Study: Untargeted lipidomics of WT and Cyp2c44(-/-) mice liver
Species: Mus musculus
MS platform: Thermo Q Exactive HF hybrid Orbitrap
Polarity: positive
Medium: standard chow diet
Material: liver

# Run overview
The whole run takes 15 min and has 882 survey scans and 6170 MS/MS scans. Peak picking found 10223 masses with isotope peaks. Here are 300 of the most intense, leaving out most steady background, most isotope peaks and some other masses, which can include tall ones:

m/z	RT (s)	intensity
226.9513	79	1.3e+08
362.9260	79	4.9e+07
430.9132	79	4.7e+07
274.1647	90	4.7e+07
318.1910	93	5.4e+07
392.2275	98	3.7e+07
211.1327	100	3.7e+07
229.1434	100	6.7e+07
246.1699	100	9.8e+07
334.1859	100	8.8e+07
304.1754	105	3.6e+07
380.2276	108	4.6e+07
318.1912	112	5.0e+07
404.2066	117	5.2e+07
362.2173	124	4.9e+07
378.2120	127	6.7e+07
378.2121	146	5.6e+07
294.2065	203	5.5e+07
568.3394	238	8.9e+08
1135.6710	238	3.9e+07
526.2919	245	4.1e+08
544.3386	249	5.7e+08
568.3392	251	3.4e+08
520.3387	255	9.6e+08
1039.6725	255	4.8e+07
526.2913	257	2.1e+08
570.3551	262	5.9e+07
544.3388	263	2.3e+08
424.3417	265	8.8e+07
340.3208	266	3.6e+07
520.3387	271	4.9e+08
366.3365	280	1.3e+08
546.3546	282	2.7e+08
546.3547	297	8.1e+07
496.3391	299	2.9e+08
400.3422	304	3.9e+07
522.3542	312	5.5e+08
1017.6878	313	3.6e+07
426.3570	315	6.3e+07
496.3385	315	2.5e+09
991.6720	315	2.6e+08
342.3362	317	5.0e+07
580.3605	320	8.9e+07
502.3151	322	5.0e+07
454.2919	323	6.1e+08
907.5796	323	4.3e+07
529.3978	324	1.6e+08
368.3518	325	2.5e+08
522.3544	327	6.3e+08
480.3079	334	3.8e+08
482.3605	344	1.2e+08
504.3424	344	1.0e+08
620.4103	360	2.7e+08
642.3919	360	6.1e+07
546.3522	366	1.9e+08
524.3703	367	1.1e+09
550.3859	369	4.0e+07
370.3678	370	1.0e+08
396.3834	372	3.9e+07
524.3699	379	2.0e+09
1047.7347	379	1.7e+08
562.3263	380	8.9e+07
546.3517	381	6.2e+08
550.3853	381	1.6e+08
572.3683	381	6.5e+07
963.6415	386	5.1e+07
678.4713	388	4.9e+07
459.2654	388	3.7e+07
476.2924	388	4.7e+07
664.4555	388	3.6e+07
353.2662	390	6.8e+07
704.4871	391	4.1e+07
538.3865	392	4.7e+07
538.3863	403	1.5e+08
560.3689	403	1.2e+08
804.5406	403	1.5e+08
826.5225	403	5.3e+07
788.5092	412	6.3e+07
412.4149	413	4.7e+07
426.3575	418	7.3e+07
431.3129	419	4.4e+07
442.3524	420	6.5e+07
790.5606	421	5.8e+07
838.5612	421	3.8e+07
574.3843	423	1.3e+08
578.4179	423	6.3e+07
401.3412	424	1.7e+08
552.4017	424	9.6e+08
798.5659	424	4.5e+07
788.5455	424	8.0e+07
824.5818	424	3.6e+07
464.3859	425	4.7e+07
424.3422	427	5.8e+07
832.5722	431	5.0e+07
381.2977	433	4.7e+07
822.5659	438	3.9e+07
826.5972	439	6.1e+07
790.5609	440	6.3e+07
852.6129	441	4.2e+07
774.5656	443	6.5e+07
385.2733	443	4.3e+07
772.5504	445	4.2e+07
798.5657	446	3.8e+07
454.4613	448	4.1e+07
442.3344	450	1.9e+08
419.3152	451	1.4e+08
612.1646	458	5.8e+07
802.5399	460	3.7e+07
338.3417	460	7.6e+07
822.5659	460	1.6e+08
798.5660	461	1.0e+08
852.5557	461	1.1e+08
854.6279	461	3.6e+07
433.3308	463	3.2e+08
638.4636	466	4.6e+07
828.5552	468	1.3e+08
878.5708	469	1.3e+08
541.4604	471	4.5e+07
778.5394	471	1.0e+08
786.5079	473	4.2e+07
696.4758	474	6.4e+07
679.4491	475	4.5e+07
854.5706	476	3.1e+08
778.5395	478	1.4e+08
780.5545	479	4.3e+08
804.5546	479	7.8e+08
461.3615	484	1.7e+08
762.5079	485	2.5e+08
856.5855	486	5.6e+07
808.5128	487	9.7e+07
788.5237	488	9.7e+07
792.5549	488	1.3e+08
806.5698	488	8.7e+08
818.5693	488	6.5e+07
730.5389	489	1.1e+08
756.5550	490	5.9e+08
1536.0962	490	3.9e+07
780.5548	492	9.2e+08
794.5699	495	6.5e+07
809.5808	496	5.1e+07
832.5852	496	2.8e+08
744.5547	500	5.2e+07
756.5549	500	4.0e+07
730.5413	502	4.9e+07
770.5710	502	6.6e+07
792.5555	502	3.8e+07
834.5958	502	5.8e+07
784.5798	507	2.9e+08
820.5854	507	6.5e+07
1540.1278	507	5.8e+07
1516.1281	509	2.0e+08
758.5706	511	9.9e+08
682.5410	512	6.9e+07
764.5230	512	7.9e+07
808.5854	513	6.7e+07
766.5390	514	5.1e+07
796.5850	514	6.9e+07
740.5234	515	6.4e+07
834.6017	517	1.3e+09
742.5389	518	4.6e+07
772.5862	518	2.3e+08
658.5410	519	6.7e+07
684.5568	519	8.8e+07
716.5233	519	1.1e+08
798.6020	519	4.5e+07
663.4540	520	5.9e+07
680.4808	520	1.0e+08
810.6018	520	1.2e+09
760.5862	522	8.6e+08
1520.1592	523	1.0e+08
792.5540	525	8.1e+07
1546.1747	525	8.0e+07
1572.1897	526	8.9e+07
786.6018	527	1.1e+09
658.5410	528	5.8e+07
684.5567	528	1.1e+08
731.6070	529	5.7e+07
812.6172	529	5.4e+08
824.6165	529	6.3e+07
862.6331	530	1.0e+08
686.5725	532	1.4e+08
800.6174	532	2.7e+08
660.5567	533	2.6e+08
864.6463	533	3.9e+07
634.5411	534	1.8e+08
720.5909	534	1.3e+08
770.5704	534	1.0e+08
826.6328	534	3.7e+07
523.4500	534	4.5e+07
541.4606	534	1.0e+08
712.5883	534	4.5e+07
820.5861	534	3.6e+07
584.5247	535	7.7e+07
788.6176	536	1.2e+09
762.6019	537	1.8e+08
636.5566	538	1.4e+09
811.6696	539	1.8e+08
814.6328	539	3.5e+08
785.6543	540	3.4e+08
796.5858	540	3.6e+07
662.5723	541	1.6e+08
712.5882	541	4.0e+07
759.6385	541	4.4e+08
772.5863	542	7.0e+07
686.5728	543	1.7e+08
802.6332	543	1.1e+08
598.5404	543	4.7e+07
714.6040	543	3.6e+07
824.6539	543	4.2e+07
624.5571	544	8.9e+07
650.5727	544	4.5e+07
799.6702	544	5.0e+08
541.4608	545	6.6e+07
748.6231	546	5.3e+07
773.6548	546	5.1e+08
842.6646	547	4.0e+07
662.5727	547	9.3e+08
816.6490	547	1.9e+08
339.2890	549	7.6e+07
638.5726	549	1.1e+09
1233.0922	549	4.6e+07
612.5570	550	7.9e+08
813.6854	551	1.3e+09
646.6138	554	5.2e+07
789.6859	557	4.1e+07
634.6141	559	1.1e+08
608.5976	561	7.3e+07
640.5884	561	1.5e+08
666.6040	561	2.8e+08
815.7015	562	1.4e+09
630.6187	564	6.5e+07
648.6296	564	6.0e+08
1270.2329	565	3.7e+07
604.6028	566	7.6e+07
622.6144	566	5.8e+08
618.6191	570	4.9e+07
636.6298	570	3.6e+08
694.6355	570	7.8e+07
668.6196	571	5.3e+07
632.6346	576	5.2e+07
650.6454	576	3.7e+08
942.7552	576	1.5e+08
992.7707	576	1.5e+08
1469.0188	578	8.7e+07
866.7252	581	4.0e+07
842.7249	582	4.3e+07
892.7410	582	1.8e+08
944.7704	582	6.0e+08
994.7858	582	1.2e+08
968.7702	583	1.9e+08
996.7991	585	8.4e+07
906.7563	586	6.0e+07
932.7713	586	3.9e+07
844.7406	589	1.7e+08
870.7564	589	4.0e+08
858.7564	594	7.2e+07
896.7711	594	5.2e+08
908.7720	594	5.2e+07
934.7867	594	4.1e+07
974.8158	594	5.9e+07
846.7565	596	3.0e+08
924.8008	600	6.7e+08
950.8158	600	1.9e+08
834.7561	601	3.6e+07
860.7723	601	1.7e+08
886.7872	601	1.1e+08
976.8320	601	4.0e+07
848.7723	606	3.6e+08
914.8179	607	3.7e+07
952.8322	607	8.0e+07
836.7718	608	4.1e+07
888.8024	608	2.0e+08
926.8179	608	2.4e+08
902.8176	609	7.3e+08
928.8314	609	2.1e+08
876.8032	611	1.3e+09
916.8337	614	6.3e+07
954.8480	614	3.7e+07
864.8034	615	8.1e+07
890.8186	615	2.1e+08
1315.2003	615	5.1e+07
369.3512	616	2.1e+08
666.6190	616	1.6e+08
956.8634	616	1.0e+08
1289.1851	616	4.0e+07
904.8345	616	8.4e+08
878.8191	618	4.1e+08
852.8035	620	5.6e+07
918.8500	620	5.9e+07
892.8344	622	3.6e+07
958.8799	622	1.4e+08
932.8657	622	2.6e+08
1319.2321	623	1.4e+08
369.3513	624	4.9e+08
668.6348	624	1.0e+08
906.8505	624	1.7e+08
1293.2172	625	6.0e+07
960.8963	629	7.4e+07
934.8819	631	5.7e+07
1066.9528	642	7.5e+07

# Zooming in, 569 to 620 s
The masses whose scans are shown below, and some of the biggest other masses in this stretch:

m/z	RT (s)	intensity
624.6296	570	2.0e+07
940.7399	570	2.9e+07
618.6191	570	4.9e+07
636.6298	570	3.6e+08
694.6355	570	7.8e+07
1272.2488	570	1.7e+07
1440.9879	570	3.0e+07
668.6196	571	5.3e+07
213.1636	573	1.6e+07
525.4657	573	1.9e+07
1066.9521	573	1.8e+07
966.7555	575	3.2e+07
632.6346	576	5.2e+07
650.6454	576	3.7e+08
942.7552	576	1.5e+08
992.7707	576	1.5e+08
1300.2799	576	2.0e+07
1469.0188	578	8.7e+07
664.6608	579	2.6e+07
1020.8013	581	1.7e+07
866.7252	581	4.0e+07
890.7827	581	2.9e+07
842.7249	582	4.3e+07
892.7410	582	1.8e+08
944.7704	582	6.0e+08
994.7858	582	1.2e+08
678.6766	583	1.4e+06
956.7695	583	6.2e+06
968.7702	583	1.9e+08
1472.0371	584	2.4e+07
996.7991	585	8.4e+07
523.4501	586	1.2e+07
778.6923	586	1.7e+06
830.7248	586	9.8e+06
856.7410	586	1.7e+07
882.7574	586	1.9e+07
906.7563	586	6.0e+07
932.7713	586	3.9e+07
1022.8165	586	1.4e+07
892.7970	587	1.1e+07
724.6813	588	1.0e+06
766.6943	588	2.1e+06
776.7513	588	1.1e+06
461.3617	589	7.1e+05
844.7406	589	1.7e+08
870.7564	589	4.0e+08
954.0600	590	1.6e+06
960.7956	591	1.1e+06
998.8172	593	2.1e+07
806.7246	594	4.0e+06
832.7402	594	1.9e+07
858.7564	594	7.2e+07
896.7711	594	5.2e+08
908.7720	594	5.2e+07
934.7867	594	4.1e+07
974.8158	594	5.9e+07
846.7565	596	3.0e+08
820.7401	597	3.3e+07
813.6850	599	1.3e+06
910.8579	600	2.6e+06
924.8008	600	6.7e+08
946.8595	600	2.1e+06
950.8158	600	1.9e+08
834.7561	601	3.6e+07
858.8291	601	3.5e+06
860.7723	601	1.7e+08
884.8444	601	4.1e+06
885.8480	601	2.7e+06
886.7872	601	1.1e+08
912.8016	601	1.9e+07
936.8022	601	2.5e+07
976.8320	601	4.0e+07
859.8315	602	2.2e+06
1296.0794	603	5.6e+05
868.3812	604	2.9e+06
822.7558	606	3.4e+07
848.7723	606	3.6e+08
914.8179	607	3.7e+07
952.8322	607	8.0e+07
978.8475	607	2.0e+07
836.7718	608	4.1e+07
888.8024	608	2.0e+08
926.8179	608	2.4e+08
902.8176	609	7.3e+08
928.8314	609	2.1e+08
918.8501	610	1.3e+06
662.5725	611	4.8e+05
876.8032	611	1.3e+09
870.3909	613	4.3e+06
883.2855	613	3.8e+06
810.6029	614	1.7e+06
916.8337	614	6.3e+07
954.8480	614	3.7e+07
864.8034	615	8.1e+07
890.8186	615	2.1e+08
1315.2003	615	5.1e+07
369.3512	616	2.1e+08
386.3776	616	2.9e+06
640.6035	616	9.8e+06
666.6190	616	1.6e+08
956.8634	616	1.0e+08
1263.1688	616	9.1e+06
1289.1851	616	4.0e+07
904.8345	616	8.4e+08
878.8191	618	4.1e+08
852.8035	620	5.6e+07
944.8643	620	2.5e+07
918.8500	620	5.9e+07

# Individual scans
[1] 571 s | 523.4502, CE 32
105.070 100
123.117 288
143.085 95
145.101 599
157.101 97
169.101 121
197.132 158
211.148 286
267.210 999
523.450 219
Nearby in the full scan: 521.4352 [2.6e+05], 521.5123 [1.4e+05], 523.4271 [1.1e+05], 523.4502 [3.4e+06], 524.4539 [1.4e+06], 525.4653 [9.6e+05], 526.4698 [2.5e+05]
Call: Ion formula C36H59O2+; adduct and structure open.
Peak formulas, by exact mass:
523.450 C36H59O2+ (precursor)
267.210 C20H27+
211.148 C16H19+
197.132 C15H17+
169.101 C13H13+
157.101 C12H13+
145.101 C11H13+
143.085 C11H11+
105.070 C8H9+
Possible structures (probability):
CCCCCCCCCCCCCCCC(=O)OCC=C(C)C=CC=C(C)C#CC1=C(C)CCCC1(C)C as [M+H]+ (in silico) 7%
CCCCCCCCCCCCCCCC(=O)OCC=C(C)C(O)C#CC(C)=CCC1=C(C)CCCC1(C)C as [M+H-H2O]+ 3%
none of these 90%

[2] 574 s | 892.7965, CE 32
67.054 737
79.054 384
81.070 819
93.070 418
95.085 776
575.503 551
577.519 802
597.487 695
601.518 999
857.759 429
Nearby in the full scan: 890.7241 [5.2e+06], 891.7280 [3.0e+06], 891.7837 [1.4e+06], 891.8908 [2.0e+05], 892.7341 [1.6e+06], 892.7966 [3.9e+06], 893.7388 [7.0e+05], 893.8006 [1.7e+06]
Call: Ion formula C55H106NO7+; adduct and structure open.
Peak formulas, by exact mass:
857.759 C55H101O6+ (H2O + NH3 lost)
577.519 C37H69O4+
575.503 C37H67O4+
95.085 C7H11+
93.070 C7H9+
81.070 C6H9+
79.054 C6H7+
67.054 C5H7+

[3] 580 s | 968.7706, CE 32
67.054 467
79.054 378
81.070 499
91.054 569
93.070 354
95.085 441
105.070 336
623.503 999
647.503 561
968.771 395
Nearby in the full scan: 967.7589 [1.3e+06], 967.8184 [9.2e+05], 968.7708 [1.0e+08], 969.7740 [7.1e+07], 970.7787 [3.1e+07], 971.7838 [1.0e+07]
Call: [M+NH4]+ of TG 60:12, C63H98O6 (rule-based lipid annotation).
Peak formulas, by exact mass:
968.771 C63H102NO6+ (precursor)
647.503 C43H67O4+
623.503 C41H67O4+
105.070 C8H9+
95.085 C7H11+
93.070 C7H9+
91.054 C7H7+
81.070 C6H9+
79.054 C6H7+
67.054 C5H7+

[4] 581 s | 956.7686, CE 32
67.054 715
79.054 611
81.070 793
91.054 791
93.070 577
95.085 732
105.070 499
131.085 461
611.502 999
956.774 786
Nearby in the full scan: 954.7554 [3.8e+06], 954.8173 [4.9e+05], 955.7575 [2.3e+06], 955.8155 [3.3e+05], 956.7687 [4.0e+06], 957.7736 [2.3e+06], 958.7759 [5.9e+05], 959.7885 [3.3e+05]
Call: triacylglycerol; TG 59:11; C62H98O6; [M+NH4]+.
Peak formulas, by exact mass:
956.774 C62H102NO6+ (precursor)
611.502 C40H67O4+
131.085 C10H11+
105.070 C8H9+
95.085 C7H11+
93.070 C7H9+
91.054 C7H7+
81.070 C6H9+
79.054 C6H7+
67.054 C5H7+

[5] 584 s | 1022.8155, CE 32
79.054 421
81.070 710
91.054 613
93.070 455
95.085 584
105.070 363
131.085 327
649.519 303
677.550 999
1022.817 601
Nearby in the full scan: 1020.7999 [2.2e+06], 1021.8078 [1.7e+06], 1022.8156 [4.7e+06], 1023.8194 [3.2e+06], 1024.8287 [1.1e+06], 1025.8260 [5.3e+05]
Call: Ion formula probably C67H108NO6+.
Peak formulas, by exact mass:
1022.817 C67H108NO6+ (precursor)
677.550 C45H73O4+
649.519 C43H69O4+
131.085 C10H11+
105.070 C8H9+
95.085 C7H11+
93.070 C7H9+
91.054 C7H7+
81.070 C6H9+
79.054 C6H7+

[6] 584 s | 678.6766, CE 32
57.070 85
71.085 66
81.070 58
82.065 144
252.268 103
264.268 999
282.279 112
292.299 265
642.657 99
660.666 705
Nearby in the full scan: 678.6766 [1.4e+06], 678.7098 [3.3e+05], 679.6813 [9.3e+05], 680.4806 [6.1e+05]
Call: The fragments point to ceramide: Cer 18:1;O2/26:0, C44H87NO3, [M+H]+. Double-bond positions are not determined.
Peak formulas, by exact mass:
660.666 C44H86NO2+ (H2O lost)
642.657 C44H84NO+ (2 H2O lost)
292.299 C20H38N+
282.279 C18H36NO+
264.268 C18H34N+
252.268 C17H34N+
82.065 C5H8N+
81.070 C6H9+
71.085 C5H11+
57.070 C4H9+

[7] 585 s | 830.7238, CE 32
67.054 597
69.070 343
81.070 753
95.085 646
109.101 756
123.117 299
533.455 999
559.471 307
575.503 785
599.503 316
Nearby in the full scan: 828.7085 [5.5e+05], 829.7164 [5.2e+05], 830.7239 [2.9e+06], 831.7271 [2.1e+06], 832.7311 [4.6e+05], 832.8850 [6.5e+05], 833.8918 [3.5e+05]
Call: [M+NH4]+ of TG 49:4, C52H92O6 (rule-based lipid annotation). Sum composition; the individual chains are not resolved.
Peak formulas, by exact mass:
599.503 C39H67O4+
575.503 C37H67O4+
559.471 C36H63O4+
533.455 C34H61O4+
109.101 C8H13+
95.085 C7H11+
81.070 C6H9+
69.070 C5H9+
67.054 C5H7+

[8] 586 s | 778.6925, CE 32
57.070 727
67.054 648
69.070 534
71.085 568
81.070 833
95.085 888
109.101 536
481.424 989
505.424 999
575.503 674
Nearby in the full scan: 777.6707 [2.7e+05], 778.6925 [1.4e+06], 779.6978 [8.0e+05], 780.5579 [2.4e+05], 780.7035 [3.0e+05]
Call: triacylglycerol; TG 45:2; C48H88O6; [M+NH4]+.
Peak formulas, by exact mass:
575.503 C37H67O4+
505.424 C32H57O4+
481.424 C30H57O4+
109.101 C8H13+
95.085 C7H11+
81.070 C6H9+
71.085 C5H11+
69.070 C5H9+
67.054 C5H7+
57.070 C4H9+

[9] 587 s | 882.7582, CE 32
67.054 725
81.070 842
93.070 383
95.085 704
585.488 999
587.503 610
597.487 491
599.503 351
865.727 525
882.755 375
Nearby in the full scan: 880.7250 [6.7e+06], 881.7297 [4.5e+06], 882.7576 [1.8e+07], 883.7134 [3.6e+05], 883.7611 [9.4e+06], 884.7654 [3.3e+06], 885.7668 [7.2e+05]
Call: Level 3: TG 53:6 | C56H96O6 | [M+NH4]+. Sum composition; the individual chains are not resolved.
Peak formulas, by exact mass:
882.755 C56H100NO6+ (precursor)
865.727 C56H97O6+ (NH3 lost)
599.503 C39H67O4+
597.487 C39H65O4+
587.503 C38H67O4+
585.488 C38H65O4+
95.085 C7H11+
93.070 C7H9+
81.070 C6H9+
67.054 C5H7+

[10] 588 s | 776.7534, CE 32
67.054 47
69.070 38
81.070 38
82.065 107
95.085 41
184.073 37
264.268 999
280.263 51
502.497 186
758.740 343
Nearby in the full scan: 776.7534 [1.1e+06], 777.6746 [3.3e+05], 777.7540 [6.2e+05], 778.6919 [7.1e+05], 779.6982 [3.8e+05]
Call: Likely formula C50H97NO4 ([M+H]+, ion C50H98NO4+).
Peak formulas, by exact mass:
758.740 C50H96NO3+ (H2O lost)
502.497 C34H64NO+
280.263 C18H34NO+
264.268 C18H34N+
95.085 C7H11+
82.065 C5H8N+
67.054 C5H7+
Possible structures for C50H97NO4 [M+H]+ (probability):
CCCCCCCCCCCCCC=CC(O)C(COC(=O)CCCCCCCCCCCCCCC)NC(=O)CCCCCCCCCCCCCCC 46%
CCCCCCCCCCCCCC=CC(O)C(CO)N(C(=O)CCCCCCCCCCCCCCC)C(=O)CCCCCCCCCCCCCCC 4%
none of these 50%

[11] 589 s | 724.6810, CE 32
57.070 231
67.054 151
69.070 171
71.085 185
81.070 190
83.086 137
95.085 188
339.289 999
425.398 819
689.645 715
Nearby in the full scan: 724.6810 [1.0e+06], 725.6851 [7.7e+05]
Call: The fragments point to diacylglycerol: DG 18:1_24:0, C45H86O5, [M+NH4]+.
Peak formulas, by exact mass:
689.645 C45H85O4+ (H2O + NH3 lost)
425.398 C27H53O3+
339.289 C21H39O3+
95.085 C7H11+
83.086 C6H11+
81.070 C6H9+
71.085 C5H11+
69.070 C5H9+
67.054 C5H7+
57.070 C4H9+

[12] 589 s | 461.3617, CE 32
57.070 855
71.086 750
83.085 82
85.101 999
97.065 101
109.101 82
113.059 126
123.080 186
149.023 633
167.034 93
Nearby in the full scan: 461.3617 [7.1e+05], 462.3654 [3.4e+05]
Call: [M+H]+ of C29H48O4; a weak lead is CC(C)CCCCCCCCOC(=O)c1ccccc1C(=O)OCCCCCCCC(C)C or something close to it.
Peak formulas, by exact mass:
167.034 C8H7O4+
149.023 C8H5O3+
113.059 C6H9O2+
109.101 C8H13+
97.065 C6H9O+
85.101 C6H13+
83.085 C6H11+
71.086 C5H11+
57.070 C4H9+
Possible structures for C29H48O4 [M+H]+ (probability):
CC(C)CCCCCCCCOC(=O)c1ccccc1C(=O)OCCCCCCCC(C)C 9%
1-O-decyl 2-O-undecyl benzene-1,2-dicarboxylate, CCCCCCCCCCCOC(=O)c1ccccc1C(=O)OCCCCCCCCCC 8%
CC(C)CCCCCCCCCCOC(=O)c1ccccc1C(=O)OCCCCCC(C)C 5%
1-O-decyl 2-O-(9-methyldecyl) benzene-1,2-dicarboxylate, CCCCCCCCCCOC(=O)c1ccccc1C(=O)OCCCCCCCCC(C)C 4%
2-O-(8-methylnonyl) 1-O-undecyl benzene-1,2-dicarboxylate, CCCCCCCCCCCOC(=O)c1ccccc1C(=O)OCCCCCCCC(C)C 3%
none of these 71%

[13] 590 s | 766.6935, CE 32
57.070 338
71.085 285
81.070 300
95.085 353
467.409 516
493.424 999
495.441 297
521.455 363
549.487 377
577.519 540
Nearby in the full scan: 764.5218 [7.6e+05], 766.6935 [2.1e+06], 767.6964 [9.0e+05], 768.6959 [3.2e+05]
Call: Lipid: TG 44:1 (C47H88O6, [M+NH4]+).
Peak formulas, by exact mass:
577.519 C37H69O4+
549.487 C35H65O4+
521.455 C33H61O4+
495.441 C31H59O4+
493.424 C31H57O4+
467.409 C29H55O4+
95.085 C7H11+
81.070 C6H9+
71.085 C5H11+
57.070 C4H9+

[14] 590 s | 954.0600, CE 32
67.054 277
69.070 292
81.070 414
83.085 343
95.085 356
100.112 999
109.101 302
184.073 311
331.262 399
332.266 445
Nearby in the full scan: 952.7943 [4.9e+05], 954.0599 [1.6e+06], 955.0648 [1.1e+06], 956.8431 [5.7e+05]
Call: Small ions: 109.101 C8H13+, 100.112 C6H14N+, 95.085 C7H11+, 83.085 C6H11+, 81.070 C6H9+, 69.070 C5H9+, 67.054 C5H7+. No formula scored well. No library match.

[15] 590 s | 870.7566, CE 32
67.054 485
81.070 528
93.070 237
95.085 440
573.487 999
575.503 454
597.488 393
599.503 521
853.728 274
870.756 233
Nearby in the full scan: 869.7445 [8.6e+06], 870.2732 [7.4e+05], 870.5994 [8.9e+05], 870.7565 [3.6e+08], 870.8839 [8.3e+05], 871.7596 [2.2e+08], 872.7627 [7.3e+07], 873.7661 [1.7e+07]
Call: Lipid: TG 52:5 (C55H96O6, [M+NH4]+). Only the total of carbons and double bonds is known.
Peak formulas, by exact mass:
870.756 C55H100NO6+ (precursor)
853.728 C55H97O6+ (NH3 lost)
599.503 C39H67O4+
597.488 C39H65O4+
575.503 C37H67O4+
573.487 C37H65O4+
95.085 C7H11+
93.070 C7H9+
81.070 C6H9+
67.054 C5H7+

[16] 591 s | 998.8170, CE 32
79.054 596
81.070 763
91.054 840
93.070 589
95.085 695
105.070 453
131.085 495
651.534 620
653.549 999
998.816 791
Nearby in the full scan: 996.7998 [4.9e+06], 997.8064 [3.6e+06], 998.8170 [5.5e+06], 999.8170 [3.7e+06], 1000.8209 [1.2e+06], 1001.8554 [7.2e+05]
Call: triacylglycerol; TG 62:11; C65H104O6; [M+NH4]+. Sum composition; the individual chains are not resolved.
Peak formulas, by exact mass:
998.816 C65H108NO6+ (precursor)
653.549 C43H73O4+
651.534 C43H71O4+
131.085 C10H11+
105.070 C8H9+
95.085 C7H11+
93.070 C7H9+
91.054 C7H7+
81.070 C6H9+
79.054 C6H7+

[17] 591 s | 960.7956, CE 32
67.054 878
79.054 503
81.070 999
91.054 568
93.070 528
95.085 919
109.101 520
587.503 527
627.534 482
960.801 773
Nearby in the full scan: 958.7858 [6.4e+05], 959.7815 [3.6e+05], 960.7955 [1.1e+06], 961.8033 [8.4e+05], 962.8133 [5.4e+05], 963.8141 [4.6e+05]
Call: Likely formula C62H102O6 ([M+NH4]+, ion C62H106NO6+). This scan alone may not settle the call.
Peak formulas, by exact mass:
960.801 C62H106NO6+ (precursor)
627.534 C41H71O4+
587.503 C38H67O4+
109.101 C8H13+
95.085 C7H11+
93.070 C7H9+
91.054 C7H7+
81.070 C6H9+
79.054 C6H7+
67.054 C5H7+

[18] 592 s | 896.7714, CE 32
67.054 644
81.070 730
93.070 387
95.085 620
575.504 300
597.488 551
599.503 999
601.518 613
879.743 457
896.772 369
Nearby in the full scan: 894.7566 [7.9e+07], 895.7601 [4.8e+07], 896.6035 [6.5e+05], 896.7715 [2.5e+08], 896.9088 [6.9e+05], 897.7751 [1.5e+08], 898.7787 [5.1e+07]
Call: triacylglycerol; TG 54:6; C57H98O6; [M+NH4]+.
Peak formulas, by exact mass:
896.772 C57H102NO6+ (precursor)
879.743 C57H99O6+ (NH3 lost)
601.518 C39H69O4+
599.503 C39H67O4+
597.488 C39H65O4+
575.504 C37H67O4+
95.085 C7H11+
93.070 C7H9+
81.070 C6H9+
67.054 C5H7+

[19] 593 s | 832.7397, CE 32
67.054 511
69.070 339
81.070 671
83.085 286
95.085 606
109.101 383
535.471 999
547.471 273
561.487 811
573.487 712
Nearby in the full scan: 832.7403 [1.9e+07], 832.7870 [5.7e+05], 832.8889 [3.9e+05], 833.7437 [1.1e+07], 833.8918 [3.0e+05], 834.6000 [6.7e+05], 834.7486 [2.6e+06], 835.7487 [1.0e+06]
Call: Level 3: TG 49:3 | C52H94O6 | [M+NH4]+. Only the total of carbons and double bonds is known.
Peak formulas, by exact mass:
573.487 C37H65O4+
561.487 C36H65O4+
547.471 C35H63O4+
535.471 C34H63O4+
109.101 C8H13+
95.085 C7H11+
83.085 C6H11+
81.070 C6H9+
69.070 C5H9+
67.054 C5H7+

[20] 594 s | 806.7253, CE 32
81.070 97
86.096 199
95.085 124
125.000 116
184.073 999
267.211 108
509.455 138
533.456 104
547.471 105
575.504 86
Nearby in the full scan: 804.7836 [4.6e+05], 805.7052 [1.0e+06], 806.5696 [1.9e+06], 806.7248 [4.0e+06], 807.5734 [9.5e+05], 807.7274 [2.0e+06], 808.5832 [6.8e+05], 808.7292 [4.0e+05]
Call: Small ions: 95.085 C7H11+, 86.096 C5H12N+, 81.070 C6H9+. No formula scored well. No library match.

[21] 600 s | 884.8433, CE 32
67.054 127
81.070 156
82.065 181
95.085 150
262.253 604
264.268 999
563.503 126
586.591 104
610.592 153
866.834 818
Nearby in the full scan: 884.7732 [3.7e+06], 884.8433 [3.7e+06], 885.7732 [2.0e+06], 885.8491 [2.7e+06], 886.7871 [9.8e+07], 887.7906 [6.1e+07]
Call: Mass differences fit H2O to 866.834. Small ions: 95.085 C7H11+, 82.065 C5H8N+, 81.070 C6H9+, 67.054 C5H7+. No formula scored well. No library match. The spectrum may be mixed.

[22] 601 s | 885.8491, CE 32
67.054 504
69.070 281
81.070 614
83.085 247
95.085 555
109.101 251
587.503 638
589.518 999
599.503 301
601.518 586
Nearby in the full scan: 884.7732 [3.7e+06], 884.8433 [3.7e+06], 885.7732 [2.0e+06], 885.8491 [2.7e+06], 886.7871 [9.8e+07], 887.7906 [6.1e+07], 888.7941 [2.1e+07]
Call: Small ions: 109.101 C8H13+, 95.085 C7H11+, 83.085 C6H11+, 81.070 C6H9+, 69.070 C5H9+, 67.054 C5H7+. No formula scored well. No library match.

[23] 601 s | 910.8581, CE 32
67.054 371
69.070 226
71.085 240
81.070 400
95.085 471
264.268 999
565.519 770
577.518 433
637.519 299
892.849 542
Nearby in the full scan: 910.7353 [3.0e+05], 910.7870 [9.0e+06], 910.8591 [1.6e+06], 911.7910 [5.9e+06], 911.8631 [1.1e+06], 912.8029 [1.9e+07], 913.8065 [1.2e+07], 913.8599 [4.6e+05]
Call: Mass differences fit H2O to 892.849. Small ions: 95.085 C7H11+, 81.070 C6H9+, 71.085 C5H11+, 69.070 C5H9+, 67.054 C5H7+. No formula scored well. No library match. The spectrum may be mixed.

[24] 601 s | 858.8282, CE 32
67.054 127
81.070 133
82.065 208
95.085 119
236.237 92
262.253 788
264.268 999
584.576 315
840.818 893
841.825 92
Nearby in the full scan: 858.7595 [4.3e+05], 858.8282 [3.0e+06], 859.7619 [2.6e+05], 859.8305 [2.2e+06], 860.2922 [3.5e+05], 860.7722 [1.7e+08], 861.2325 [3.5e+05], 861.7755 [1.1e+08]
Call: Mass differences fit H2O to 840.818. Small ions: 95.085 C7H11+, 82.065 C5H8N+, 81.070 C6H9+, 67.054 C5H7+. No formula scored well. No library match.

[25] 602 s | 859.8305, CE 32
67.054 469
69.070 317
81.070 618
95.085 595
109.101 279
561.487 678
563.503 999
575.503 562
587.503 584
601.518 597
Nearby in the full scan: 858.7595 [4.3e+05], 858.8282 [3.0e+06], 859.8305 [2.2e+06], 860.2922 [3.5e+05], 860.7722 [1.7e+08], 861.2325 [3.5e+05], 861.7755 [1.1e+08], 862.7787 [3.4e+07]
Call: Small ions: 109.101 C8H13+, 95.085 C7H11+, 81.070 C6H9+, 69.070 C5H9+, 67.054 C5H7+. No formula scored well. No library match.

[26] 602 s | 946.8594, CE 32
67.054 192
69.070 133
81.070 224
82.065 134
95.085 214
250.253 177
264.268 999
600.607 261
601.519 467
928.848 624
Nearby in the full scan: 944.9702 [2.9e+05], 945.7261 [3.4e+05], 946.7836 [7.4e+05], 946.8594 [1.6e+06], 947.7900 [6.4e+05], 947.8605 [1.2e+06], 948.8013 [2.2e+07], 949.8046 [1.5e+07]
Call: Mass differences fit H2O to 928.848. Small ions: 95.085 C7H11+, 82.065 C5H8N+, 81.070 C6H9+, 69.070 C5H9+, 67.054 C5H7+. No formula scored well. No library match.

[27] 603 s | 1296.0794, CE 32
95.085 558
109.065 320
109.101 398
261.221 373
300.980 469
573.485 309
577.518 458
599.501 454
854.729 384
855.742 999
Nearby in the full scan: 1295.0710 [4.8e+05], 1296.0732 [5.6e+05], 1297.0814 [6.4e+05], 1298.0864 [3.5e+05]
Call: Small ions: 109.101 C8H13+, 95.085 C7H11+. No formula scored well. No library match.

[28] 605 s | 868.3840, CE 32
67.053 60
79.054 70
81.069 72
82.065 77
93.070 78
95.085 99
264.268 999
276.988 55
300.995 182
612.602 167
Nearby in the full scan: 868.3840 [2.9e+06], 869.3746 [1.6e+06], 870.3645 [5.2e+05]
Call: Small ions: 95.085 C7H11+, 93.070 C7H9+, 82.065 C5H8N+, 81.069 C6H9+, 79.054 C6H7+, 67.053 C5H7+. No formula scored well. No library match.

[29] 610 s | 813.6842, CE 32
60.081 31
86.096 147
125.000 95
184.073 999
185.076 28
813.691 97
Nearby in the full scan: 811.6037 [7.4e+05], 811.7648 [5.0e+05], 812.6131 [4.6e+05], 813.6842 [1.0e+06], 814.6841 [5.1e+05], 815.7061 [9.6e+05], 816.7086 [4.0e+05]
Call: sphingomyelin; SM 42:2;O2; C47H93N2O6P; [M+H]+. Sum composition; the individual chains are not resolved.
Peak formulas, by exact mass:
813.691 C47H94N2O6P+ (precursor)
184.073 C5H15NO4P+
125.000 C2H6O4P+
86.096 C5H12N+

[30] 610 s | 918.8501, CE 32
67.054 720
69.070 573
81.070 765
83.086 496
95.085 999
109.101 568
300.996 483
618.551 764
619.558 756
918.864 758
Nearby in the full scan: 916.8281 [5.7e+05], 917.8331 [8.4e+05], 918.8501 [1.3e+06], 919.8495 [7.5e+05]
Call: Ion formula C58H112NO6+; adduct and structure open.
Peak formulas, by exact mass:
109.101 C8H13+
95.085 C7H11+
83.086 C6H11+
81.070 C6H9+
69.070 C5H9+
67.054 C5H7+

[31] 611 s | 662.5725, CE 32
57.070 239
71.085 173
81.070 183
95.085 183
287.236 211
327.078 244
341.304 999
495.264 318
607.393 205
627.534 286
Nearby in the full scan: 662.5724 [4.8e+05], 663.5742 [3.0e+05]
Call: DG 18:0_20:4, C41H72O5, [M+NH4]+; diacylglycerol by its class-specific fragments.
Peak formulas, by exact mass:
627.534 C41H71O4+ (H2O + NH3 lost)
341.304 C21H41O3+
287.236 C20H31O+
95.085 C7H11+
81.070 C6H9+
71.085 C5H11+
57.070 C4H9+

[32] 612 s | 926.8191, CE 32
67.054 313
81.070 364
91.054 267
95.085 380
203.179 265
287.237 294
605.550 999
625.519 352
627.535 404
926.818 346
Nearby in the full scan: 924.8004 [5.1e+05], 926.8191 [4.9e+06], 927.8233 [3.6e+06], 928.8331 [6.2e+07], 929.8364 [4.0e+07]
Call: [M+NH4]+ of TG 56:5, C59H104O6 (rule-based lipid annotation).
Peak formulas, by exact mass:
926.818 C59H108NO6+ (precursor)
627.535 C41H71O4+
625.519 C41H69O4+
605.550 C39H73O4+
287.237 C20H31O+
203.179 C15H23+
95.085 C7H11+
91.054 C7H7+
81.070 C6H9+
67.054 C5H7+

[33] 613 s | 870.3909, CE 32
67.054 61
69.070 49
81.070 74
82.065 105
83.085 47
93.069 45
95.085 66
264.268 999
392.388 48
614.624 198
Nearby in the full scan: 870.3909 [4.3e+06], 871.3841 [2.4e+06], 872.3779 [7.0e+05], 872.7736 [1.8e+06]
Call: Small ions: 95.085 C7H11+, 82.065 C5H8N+, 81.070 C6H9+, 67.054 C5H7+. No formula scored well. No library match.

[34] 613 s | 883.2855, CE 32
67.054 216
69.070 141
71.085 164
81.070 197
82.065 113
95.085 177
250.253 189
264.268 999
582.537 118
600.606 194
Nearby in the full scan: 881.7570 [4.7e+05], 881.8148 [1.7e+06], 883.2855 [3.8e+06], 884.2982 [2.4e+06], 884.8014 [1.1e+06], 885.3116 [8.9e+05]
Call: Small ions: 95.085 C7H11+, 82.065 C5H8N+, 81.070 C6H9+, 71.085 C5H11+, 69.070 C5H9+, 67.054 C5H7+. No formula scored well. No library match.

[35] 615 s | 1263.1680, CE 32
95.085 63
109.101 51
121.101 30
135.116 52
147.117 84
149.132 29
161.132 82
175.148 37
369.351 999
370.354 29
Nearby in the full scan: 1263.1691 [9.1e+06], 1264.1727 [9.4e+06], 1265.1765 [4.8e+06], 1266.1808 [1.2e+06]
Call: Likely the lipid CE 16:1 (C43H74O2, [2M+NH4]+). Another ion of the same compound would help confirm this.
Peak formulas, by exact mass:
369.351 C27H45+
161.132 C12H17+
147.117 C11H15+
135.116 C10H15+
109.101 C8H13+
95.085 C7H11+

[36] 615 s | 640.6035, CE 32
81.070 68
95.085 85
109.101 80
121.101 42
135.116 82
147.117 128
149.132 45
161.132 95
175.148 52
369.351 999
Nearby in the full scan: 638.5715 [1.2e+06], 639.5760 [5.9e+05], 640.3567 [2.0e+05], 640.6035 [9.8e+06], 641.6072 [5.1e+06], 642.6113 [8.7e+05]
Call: Comes out with scan 35, and the two masses fit one molecule, C43H74O2, as [2M+NH4]+ there and [M+NH4]+ here. Fragments are those of a cholesteryl ester. Mass fits CE 16:1, C43H74O2, as [M+NH4]+. The chain is known only by its carbons and double bonds.
Peak formulas, by exact mass:
369.351 C27H45+
175.148 C13H19+
161.132 C12H17+
149.132 C11H17+
147.117 C11H15+
135.116 C10H15+
109.101 C8H13+
95.085 C7H11+
81.070 C6H9+

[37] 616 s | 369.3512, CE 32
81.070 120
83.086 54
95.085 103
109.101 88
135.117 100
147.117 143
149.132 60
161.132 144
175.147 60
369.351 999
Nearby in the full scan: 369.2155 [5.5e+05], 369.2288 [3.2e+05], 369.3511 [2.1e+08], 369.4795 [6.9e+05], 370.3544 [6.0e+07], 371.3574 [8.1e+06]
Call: Ion formula C27H45+; adduct and structure open. May be an in-source fragment.
Peak formulas, by exact mass:
369.351 C27H45+ (precursor)
175.147 C13H19+
161.132 C12H17+
149.132 C11H17+
147.117 C11H15+
135.117 C10H15+
109.101 C8H13+
95.085 C7H11+
83.086 C6H11+
81.070 C6H9+

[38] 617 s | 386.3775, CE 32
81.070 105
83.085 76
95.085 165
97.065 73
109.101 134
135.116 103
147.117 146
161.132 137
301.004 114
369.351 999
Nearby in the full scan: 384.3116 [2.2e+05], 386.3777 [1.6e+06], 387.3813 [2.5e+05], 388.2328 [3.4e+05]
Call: Ion formula C27H48N+; adduct and structure open.
Peak formulas, by exact mass:
369.351 C27H45+ (NH3 lost)
161.132 C12H17+
147.117 C11H15+
135.116 C10H15+
109.101 C8H13+
95.085 C7H11+
83.085 C6H11+
81.070 C6H9+

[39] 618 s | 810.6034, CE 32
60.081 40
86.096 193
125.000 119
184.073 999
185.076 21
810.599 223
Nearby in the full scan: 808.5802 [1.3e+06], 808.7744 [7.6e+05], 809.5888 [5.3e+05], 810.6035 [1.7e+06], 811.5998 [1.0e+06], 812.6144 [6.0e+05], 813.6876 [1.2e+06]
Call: Fragments are those of a phosphatidylcholine. Mass fits PC 38:4, C46H84NO8P, as [M+H]+.
Peak formulas, by exact mass:
810.599 C46H85NO8P+ (precursor)
184.073 C5H15NO4P+
125.000 C2H6O4P+
86.096 C5H12N+
60.081 C3H10N+

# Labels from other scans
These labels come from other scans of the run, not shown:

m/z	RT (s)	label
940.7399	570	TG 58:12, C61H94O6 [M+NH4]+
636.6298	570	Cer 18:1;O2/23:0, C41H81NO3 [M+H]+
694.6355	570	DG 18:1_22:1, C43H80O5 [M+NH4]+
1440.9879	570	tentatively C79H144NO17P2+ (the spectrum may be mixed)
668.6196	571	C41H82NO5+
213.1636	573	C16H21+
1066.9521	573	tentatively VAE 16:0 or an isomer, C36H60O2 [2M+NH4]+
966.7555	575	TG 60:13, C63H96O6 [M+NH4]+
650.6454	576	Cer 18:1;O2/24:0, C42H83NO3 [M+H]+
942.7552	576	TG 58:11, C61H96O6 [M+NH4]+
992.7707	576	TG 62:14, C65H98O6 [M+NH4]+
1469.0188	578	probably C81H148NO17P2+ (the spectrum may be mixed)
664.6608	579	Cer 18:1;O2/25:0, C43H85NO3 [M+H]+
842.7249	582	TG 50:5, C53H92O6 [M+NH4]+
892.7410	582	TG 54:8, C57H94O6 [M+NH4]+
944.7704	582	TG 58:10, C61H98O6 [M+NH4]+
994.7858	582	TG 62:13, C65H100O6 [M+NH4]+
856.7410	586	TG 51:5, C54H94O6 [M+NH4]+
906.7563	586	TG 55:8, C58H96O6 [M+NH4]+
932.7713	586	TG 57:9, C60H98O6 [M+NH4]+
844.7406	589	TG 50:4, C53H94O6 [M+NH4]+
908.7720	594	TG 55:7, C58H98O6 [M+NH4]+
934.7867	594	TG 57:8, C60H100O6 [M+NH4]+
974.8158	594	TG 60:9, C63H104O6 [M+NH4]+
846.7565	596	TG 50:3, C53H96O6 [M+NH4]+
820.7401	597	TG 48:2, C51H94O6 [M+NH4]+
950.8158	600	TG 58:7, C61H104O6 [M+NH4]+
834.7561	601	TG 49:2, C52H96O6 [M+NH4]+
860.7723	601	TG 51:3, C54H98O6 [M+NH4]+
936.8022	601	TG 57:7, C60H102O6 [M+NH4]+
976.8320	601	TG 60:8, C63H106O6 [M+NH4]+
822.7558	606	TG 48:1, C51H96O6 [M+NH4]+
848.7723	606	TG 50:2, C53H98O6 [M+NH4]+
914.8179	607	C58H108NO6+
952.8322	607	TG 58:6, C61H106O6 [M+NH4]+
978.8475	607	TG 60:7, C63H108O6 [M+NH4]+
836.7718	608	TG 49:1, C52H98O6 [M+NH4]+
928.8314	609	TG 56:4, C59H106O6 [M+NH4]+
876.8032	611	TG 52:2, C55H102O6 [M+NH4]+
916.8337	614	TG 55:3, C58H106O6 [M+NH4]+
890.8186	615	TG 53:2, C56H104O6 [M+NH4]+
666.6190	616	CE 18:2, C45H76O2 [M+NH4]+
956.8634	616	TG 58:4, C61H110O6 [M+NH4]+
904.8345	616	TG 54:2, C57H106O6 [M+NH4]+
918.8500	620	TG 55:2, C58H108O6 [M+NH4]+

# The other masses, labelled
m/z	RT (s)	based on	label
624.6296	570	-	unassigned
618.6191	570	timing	probably [M+H-H2O]+ of the molecule that gives 636.6298 (Cer 18:1;O2/23:0)
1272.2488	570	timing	probably [2M+H]+ of the molecule that gives 636.6298 (Cer 18:1;O2/23:0)
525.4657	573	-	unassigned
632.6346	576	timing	probably [M+H-H2O]+ of the molecule that gives 650.6454 (Cer 18:1;O2/24:0)
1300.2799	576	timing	probably [2M+H]+ of the molecule that gives 650.6454 (Cer 18:1;O2/24:0)
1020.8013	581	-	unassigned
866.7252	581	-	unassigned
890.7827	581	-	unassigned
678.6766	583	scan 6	Cer 18:1;O2/26:0, C44H87NO3 [M+H]+
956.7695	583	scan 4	TG 59:11, C62H98O6 [M+NH4]+
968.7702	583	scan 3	TG 60:12, C63H98O6 [M+NH4]+
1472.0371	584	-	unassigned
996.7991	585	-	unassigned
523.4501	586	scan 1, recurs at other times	C36H59O2+ (perhaps background, or a peak's tail)
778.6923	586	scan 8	TG 45:2, C48H88O6 [M+NH4]+
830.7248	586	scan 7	TG 49:4, C52H92O6 [M+NH4]+
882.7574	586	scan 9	TG 53:6, C56H96O6 [M+NH4]+
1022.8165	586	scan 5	tentatively C67H108NO6+
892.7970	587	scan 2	C55H106NO7+
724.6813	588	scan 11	DG 18:1_24:0, C45H86O5 [M+NH4]+
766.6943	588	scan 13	TG 44:1, C47H88O6 [M+NH4]+
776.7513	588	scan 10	probably C50H97NO4 [M+H]+
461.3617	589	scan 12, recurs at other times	tentatively CC(C)CCCCCCCCOC(=O)c1ccccc1C(=O)OCCCCCCCC(C)C or an isomer, C29H48O4 [M+H]+, usually a lab contaminant (perhaps background, or a peak's tail)
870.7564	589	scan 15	TG 52:5, C55H96O6 [M+NH4]+
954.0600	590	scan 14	unassigned
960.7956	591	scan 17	probably C62H102O6 [M+NH4]+
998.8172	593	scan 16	TG 62:11, C65H104O6 [M+NH4]+
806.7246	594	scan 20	unassigned
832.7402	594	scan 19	TG 49:3, C52H94O6 [M+NH4]+
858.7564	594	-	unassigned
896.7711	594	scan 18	TG 54:6, C57H98O6 [M+NH4]+
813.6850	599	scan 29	SM 42:2;O2, C47H93N2O6P [M+H]+
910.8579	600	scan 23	unassigned
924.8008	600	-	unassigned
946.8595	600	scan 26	unassigned
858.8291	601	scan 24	unassigned
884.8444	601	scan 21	unassigned
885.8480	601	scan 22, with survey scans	probably an isotope peak of 884.8444
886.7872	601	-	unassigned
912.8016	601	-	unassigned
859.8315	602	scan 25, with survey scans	probably an isotope peak of 858.8291
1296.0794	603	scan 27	unassigned
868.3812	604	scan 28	unassigned
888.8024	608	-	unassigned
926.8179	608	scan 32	TG 56:5, C59H104O6 [M+NH4]+
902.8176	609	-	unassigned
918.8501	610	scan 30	C58H112NO6+
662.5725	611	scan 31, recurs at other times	DG 18:0_20:4, C41H72O5 [M+NH4]+ (perhaps background, or a peak's tail)
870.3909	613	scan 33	unassigned
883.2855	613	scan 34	unassigned
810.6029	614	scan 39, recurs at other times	PC 38:4, C46H84NO8P [M+H]+ (perhaps background, or a peak's tail)
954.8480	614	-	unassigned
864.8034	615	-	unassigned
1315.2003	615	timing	probably [2M+NH4]+ of the molecule that gives 666.6190 (CE 18:2)
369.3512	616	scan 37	C27H45+
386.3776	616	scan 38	C27H48N+
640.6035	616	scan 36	CE 16:1, C43H74O2 [M+NH4]+
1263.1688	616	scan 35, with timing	probably [2M+NH4]+ of the molecule that gives 640.6035 (CE 16:1)
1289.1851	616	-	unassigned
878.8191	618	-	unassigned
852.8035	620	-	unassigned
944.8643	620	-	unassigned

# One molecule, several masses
- At 570 s, 3 masses probably come from one molecule, Cer 18:1;O2/23:0 (C41H81NO3): 636.6298 [M+H]+, 618.6191 [M+H-H2O]+ and 1272.2488 [2M+H]+.
- At 576 s, 3 masses probably come from one molecule, Cer 18:1;O2/24:0 (C42H83NO3): 650.6454 [M+H]+, 632.6346 [M+H-H2O]+ and 1300.2799 [2M+H]+.
- At 616 s, 2 masses probably come from one molecule, CE 16:1 (C43H74O2): 640.6035 [M+NH4]+ and 1263.1688 [2M+NH4]+.
- At 616 s, 2 masses probably come from one molecule, CE 18:2 (C45H76O2): 666.6190 [M+NH4]+ and 1315.2003 [2M+NH4]+.